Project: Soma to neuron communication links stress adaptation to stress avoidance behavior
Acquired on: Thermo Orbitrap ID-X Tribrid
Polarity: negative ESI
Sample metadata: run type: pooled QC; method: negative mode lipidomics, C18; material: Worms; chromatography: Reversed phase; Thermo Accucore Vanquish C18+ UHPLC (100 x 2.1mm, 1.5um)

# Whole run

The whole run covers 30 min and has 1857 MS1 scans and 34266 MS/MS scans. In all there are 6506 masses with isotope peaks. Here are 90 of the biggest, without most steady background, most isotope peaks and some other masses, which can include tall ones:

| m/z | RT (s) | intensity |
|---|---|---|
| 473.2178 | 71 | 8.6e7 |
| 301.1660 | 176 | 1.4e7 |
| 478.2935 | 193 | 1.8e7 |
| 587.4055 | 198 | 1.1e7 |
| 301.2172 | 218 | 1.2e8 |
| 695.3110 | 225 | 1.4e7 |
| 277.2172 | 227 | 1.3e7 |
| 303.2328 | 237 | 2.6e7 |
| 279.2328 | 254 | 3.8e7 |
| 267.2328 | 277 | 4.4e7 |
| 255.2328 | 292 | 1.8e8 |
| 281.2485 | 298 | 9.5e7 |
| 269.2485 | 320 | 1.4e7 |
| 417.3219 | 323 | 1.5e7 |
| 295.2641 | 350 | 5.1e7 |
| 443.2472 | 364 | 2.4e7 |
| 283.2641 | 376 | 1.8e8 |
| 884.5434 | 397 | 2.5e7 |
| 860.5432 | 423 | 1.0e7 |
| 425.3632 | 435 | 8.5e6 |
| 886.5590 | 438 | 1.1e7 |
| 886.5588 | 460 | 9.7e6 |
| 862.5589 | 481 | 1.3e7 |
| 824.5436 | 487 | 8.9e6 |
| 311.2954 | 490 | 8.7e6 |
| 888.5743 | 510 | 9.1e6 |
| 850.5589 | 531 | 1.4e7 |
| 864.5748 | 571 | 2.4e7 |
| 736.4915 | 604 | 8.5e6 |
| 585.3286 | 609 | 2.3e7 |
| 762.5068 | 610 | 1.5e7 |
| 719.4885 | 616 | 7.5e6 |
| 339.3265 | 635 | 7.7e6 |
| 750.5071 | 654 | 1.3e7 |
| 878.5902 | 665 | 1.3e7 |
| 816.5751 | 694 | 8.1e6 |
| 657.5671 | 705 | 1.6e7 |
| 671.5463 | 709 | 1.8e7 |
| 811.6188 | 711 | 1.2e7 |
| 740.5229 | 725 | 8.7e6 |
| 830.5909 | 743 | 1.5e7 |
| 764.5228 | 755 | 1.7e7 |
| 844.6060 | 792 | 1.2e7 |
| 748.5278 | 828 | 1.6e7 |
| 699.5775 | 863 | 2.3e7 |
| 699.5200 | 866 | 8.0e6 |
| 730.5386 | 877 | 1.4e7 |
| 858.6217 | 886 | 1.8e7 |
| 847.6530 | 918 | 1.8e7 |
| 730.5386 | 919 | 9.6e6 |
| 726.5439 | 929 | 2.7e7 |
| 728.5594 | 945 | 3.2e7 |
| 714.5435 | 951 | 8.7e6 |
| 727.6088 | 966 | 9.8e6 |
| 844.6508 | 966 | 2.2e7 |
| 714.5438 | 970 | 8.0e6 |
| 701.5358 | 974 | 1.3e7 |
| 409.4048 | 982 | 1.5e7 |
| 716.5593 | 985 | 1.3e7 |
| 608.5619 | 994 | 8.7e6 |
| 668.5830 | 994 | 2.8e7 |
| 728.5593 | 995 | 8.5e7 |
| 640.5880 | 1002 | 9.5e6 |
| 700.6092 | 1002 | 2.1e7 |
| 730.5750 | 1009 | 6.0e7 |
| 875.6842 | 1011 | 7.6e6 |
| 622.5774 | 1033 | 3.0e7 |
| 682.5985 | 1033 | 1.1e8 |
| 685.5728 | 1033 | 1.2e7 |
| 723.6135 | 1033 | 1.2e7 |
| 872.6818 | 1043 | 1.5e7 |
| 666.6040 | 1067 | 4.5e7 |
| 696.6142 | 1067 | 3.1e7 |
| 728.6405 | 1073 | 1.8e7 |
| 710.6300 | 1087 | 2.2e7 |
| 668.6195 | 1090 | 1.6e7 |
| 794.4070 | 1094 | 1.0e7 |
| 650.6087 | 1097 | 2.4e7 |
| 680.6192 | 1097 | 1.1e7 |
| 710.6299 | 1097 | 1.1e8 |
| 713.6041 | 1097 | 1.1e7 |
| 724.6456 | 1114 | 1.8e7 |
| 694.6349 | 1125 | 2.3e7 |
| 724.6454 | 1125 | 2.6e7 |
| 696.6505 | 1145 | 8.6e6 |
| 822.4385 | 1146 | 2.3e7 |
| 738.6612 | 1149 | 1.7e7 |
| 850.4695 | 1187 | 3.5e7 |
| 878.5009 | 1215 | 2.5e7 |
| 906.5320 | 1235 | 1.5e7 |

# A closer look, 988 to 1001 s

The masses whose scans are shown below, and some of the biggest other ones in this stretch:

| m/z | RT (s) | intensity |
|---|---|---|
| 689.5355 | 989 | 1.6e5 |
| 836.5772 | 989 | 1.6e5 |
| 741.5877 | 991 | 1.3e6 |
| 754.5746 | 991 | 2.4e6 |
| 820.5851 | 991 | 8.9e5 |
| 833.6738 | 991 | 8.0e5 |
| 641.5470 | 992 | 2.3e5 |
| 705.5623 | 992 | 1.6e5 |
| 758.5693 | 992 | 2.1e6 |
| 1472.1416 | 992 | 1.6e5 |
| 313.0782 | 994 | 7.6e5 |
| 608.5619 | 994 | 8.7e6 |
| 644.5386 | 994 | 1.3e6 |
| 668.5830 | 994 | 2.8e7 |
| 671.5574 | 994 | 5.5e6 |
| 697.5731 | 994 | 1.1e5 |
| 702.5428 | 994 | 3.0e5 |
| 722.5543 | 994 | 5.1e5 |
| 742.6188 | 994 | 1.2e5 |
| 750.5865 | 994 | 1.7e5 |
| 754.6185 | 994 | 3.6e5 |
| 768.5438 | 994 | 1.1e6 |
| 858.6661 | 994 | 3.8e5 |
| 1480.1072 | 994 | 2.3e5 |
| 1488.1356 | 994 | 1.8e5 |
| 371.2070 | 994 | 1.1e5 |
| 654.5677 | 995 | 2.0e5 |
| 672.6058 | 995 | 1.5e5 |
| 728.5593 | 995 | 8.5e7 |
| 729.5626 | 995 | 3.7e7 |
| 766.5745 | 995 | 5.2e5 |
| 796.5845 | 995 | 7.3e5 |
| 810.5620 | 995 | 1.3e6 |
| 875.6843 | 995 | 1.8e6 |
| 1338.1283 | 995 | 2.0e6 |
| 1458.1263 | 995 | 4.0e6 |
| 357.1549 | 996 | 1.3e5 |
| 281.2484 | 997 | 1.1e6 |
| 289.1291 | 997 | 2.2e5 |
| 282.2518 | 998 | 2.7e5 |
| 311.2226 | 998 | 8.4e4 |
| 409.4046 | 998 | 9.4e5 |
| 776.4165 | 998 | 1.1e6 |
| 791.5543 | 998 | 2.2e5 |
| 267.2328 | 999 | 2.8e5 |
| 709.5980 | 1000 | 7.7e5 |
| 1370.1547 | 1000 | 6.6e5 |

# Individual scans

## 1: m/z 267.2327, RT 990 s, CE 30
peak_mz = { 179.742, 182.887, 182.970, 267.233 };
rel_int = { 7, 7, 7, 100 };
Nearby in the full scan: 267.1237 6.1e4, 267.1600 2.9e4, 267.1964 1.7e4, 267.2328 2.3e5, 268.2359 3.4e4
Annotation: Composition C17H31O2-; not identified further. May be an in-source fragment.

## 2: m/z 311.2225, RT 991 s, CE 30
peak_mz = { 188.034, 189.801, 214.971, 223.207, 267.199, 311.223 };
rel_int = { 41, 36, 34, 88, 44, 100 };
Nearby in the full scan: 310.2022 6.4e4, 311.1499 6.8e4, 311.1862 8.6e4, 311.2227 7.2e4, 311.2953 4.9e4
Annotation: Composition C18H31O4-; not identified further. The spectrum may be mixed.

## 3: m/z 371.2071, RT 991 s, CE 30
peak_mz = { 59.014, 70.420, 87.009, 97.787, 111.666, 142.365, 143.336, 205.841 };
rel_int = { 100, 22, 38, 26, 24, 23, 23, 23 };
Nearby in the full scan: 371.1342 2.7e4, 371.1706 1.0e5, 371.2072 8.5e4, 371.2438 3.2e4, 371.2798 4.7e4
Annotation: Composition C19H31O7-; not identified further. Some main peaks are unassigned, so the spectrum may be mixed. The spectrum may be mixed.

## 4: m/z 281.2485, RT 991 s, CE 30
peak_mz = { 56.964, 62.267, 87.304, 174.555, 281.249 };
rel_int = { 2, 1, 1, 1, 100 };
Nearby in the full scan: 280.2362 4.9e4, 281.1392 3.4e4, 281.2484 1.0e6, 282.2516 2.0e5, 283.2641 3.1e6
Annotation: Tentative composition C18H33O2-. This scan alone may not settle the call.

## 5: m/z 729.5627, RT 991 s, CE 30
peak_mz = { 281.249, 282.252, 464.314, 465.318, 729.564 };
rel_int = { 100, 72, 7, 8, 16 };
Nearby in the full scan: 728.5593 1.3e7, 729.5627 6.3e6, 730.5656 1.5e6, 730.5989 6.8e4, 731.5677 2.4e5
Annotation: Likely formula C41H80NO7P ([M-H]-, ion C41H79NO7P-). The selected precursor is its M+1 isotope peak. Confidence 0.90.

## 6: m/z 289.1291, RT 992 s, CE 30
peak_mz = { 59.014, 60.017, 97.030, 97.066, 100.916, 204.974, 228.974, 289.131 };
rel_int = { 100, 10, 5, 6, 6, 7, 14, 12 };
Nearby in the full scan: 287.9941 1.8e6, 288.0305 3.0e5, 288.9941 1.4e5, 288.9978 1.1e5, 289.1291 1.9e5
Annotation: Tentative composition C13H21O7-. This scan alone may not settle the call. Confidence 0.79. The spectrum may be mixed.
Peak formulas, by exact mass: m/z 59.014 C2H3O2- | m/z 97.030 C5H5O2- | m/z 97.066 C6H9O- | m/z 289.131 precursor

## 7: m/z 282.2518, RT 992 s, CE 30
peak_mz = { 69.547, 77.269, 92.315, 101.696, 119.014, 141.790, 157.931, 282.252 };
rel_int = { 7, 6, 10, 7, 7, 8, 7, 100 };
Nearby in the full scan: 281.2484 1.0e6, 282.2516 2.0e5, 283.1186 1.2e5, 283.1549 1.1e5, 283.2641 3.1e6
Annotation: Tentative composition C18H33O2-. The selected precursor is its M+1 isotope peak.

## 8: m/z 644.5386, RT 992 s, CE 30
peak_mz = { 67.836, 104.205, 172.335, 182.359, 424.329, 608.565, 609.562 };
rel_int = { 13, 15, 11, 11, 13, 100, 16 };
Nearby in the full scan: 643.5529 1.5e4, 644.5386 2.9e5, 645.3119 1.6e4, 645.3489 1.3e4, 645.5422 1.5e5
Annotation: Reads as inorganic or metal-containing ion. Confidence 0.80.

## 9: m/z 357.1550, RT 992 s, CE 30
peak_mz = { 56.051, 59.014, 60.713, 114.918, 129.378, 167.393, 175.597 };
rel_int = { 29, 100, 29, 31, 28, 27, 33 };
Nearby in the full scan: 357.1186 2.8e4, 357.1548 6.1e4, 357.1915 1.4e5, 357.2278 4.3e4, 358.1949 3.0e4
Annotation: Tentative composition C17H25O8-. Some main peaks are unassigned, so the spectrum may be mixed. The spectrum may be mixed.

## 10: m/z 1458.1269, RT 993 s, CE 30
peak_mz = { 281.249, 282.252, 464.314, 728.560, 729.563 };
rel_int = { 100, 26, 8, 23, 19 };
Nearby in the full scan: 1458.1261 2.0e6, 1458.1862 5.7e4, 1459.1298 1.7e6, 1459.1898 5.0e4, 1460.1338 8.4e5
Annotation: Composition C82H159N2O14P2-; not identified further. Confidence 0.98. Likely class: Glycerophospholipids. This ion alone may not settle the call.
Peak formulas, by exact mass: m/z 281.249 C18H33O2- | m/z 464.314 C23H47NO6P-

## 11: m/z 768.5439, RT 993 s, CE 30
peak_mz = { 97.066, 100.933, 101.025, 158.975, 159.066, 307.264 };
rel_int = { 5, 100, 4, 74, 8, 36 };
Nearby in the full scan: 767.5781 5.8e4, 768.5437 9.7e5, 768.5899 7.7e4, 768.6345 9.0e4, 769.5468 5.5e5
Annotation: Unknown.

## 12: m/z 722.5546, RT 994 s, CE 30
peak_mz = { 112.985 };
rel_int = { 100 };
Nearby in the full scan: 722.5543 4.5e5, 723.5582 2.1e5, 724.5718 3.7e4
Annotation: Probably Cer 38:1;O3, C38H75NO4, as [M+CF3COO]-. This ion alone may not settle the call. Confidence 0.71.
Peak formulas, by exact mass: m/z 112.985 C2F3O2-

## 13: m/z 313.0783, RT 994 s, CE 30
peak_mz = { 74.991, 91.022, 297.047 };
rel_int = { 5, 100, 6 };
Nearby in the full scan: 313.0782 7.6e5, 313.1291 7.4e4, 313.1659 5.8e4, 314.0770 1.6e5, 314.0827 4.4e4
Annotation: Level 4: C11H22O6S2 | [M-H]-.
Peak formulas, by exact mass: m/z 74.991 C2H3OS- | m/z 91.022 C3H7OS- | m/z 297.047 C10H17O6S2-

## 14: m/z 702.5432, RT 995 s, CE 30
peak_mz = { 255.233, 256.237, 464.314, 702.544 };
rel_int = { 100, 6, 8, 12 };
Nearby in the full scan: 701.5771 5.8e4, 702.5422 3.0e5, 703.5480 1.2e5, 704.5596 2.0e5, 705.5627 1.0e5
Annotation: Composition C39H77NO7P-; not identified further. Confidence 0.99. Likely class: Glycerophospholipids.
Peak formulas, by exact mass: m/z 255.233 C16H31O2- | m/z 464.314 C23H47NO6P- | m/z 702.544 precursor

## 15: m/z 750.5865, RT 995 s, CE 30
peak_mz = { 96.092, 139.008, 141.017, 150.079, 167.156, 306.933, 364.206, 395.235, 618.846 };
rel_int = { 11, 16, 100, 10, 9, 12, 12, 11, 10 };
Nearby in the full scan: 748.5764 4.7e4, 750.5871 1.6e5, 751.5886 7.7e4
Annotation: No annotation.

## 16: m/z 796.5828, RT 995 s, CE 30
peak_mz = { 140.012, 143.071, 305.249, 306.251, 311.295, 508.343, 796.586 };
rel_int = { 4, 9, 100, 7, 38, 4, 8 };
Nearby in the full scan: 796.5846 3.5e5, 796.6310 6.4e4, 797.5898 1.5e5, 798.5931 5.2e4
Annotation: Lipid: PE 20:0_20:3 (C45H84NO8P, [M-H]-).
Peak formulas, by exact mass: m/z 140.012 C2H7NO4P- | m/z 143.071 C7H11O3- | m/z 305.249 C20H33O2- | m/z 311.295 C20H39O2- | m/z 796.586 precursor

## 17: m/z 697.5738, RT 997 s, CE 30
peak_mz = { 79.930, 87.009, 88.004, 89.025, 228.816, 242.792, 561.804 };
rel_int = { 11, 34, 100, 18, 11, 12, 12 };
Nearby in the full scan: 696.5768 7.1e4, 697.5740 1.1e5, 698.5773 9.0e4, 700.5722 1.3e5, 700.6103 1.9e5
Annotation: Tentative formulas, best first: C40H77N2O7- 0.29.

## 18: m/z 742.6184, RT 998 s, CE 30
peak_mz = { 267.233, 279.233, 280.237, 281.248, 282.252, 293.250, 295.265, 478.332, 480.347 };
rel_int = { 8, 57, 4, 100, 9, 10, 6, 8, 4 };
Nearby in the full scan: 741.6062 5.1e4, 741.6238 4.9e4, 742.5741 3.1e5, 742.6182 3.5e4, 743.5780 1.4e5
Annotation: Tentative formulas, best first: C43H84NO8- 0.85. If C43H84NO8-: fragments: 295.265 C19H35O2-, 281.248 C18H33O2-, 279.233 C18H31O2-, 267.233 C17H31O2-. The spectrum may be mixed.

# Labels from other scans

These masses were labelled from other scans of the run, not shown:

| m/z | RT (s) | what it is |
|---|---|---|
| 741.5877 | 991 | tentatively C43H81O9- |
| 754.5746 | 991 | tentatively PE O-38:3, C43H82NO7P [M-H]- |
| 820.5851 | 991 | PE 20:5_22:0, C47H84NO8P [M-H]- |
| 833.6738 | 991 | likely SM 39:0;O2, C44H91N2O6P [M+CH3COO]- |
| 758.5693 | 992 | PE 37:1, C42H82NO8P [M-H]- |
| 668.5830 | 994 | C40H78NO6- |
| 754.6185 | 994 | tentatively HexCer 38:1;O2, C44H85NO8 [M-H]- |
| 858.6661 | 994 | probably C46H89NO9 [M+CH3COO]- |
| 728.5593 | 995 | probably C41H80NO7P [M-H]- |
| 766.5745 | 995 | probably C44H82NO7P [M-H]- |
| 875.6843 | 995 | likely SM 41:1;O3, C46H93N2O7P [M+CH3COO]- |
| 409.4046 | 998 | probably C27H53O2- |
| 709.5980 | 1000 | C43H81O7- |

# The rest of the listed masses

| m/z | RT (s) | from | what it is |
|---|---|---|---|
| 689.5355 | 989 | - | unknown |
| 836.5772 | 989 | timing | probably [M-H+CH3COONa]- of the molecule that gives 754.5746 (tentatively PE O-38:3) |
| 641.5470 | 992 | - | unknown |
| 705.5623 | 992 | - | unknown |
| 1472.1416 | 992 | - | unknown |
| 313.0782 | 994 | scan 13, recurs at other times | probably C11H22O6S2 [M-H]- (perhaps background, or a peak's tail) |
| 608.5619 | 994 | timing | probably [M-H]- of the molecule that gives 722.5543 (likely Cer 38:1;O3) |
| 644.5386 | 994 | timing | probably [M+Cl]- of the molecule that gives 722.5543 (likely Cer 38:1;O3) |
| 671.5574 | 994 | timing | probably [M+NO3]- of the molecule that gives 722.5543 (likely Cer 38:1;O3) |
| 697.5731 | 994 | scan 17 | unknown |
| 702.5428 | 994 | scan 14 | C39H77NO7P- |
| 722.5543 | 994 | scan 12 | likely Cer 38:1;O3, C38H75NO4 [M+CF3COO]- |
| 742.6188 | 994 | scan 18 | unknown |
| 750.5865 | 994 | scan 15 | unknown |
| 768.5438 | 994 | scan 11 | unknown |
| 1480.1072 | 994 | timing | probably [2M+Na-2H]- of the molecule that gives 728.5593 (C41H80NO7P) |
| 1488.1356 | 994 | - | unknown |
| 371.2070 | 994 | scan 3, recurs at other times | probably C19H31O7- (the spectrum may be mixed) (perhaps background, or a peak's tail) |
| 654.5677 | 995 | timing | probably [M+HCOO]- of the molecule that gives 722.5543 (likely Cer 38:1;O3) |
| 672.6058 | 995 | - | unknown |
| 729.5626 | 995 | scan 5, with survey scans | probably an isotope peak of 728.5593 |
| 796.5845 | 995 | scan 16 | PE 20:0_20:3, C45H84NO8P [M-H]- |
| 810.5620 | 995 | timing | probably [M-H+CH3COONa]- of the molecule that gives 728.5593 (C41H80NO7P) |
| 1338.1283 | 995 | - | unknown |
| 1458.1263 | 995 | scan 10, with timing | probably [2M-H]- of the molecule that gives 728.5593 (C41H80NO7P) |
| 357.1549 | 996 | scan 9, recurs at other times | tentatively C17H25O8- (the spectrum may be mixed) (perhaps background, or a peak's tail) |
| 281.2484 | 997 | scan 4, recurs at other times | tentatively C18H33O2- (perhaps background, or a peak's tail) |
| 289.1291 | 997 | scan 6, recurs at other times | tentatively C13H21O7- (the spectrum may be mixed) (perhaps background, or a peak's tail) |
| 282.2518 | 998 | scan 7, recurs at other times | perhaps an isotope peak of C18H33O2- (perhaps background, or a peak's tail) |
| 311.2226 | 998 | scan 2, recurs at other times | probably C18H31O4- (the spectrum may be mixed) (perhaps background, or a peak's tail) |
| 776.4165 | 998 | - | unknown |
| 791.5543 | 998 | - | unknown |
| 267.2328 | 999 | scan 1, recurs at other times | probably C17H31O2- (perhaps background, or a peak's tail) |
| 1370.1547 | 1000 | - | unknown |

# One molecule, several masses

- At 991 s, 2 masses probably come from one molecule, tentatively PE O-38:3 (C43H82NO7P): 754.5746 [M-H]- and 836.5772 [M-H+CH3COONa]-.
- At 994 s, 5 masses probably come from one molecule, likely Cer 38:1;O3 (C38H75NO4): 722.5543 [M+CF3COO]-, 608.5619 [M-H]-, 654.5677 [M+HCOO]-, 644.5386 [M+Cl]- and 671.5574 [M+NO3]-.
- At 995 s, 4 masses probably come from one molecule, C41H80NO7P: 728.5593 [M-H]-, 810.5620 [M-H+CH3COONa]-, 1458.1263 [2M-H]- and 1480.1072 [2M+Na-2H]-.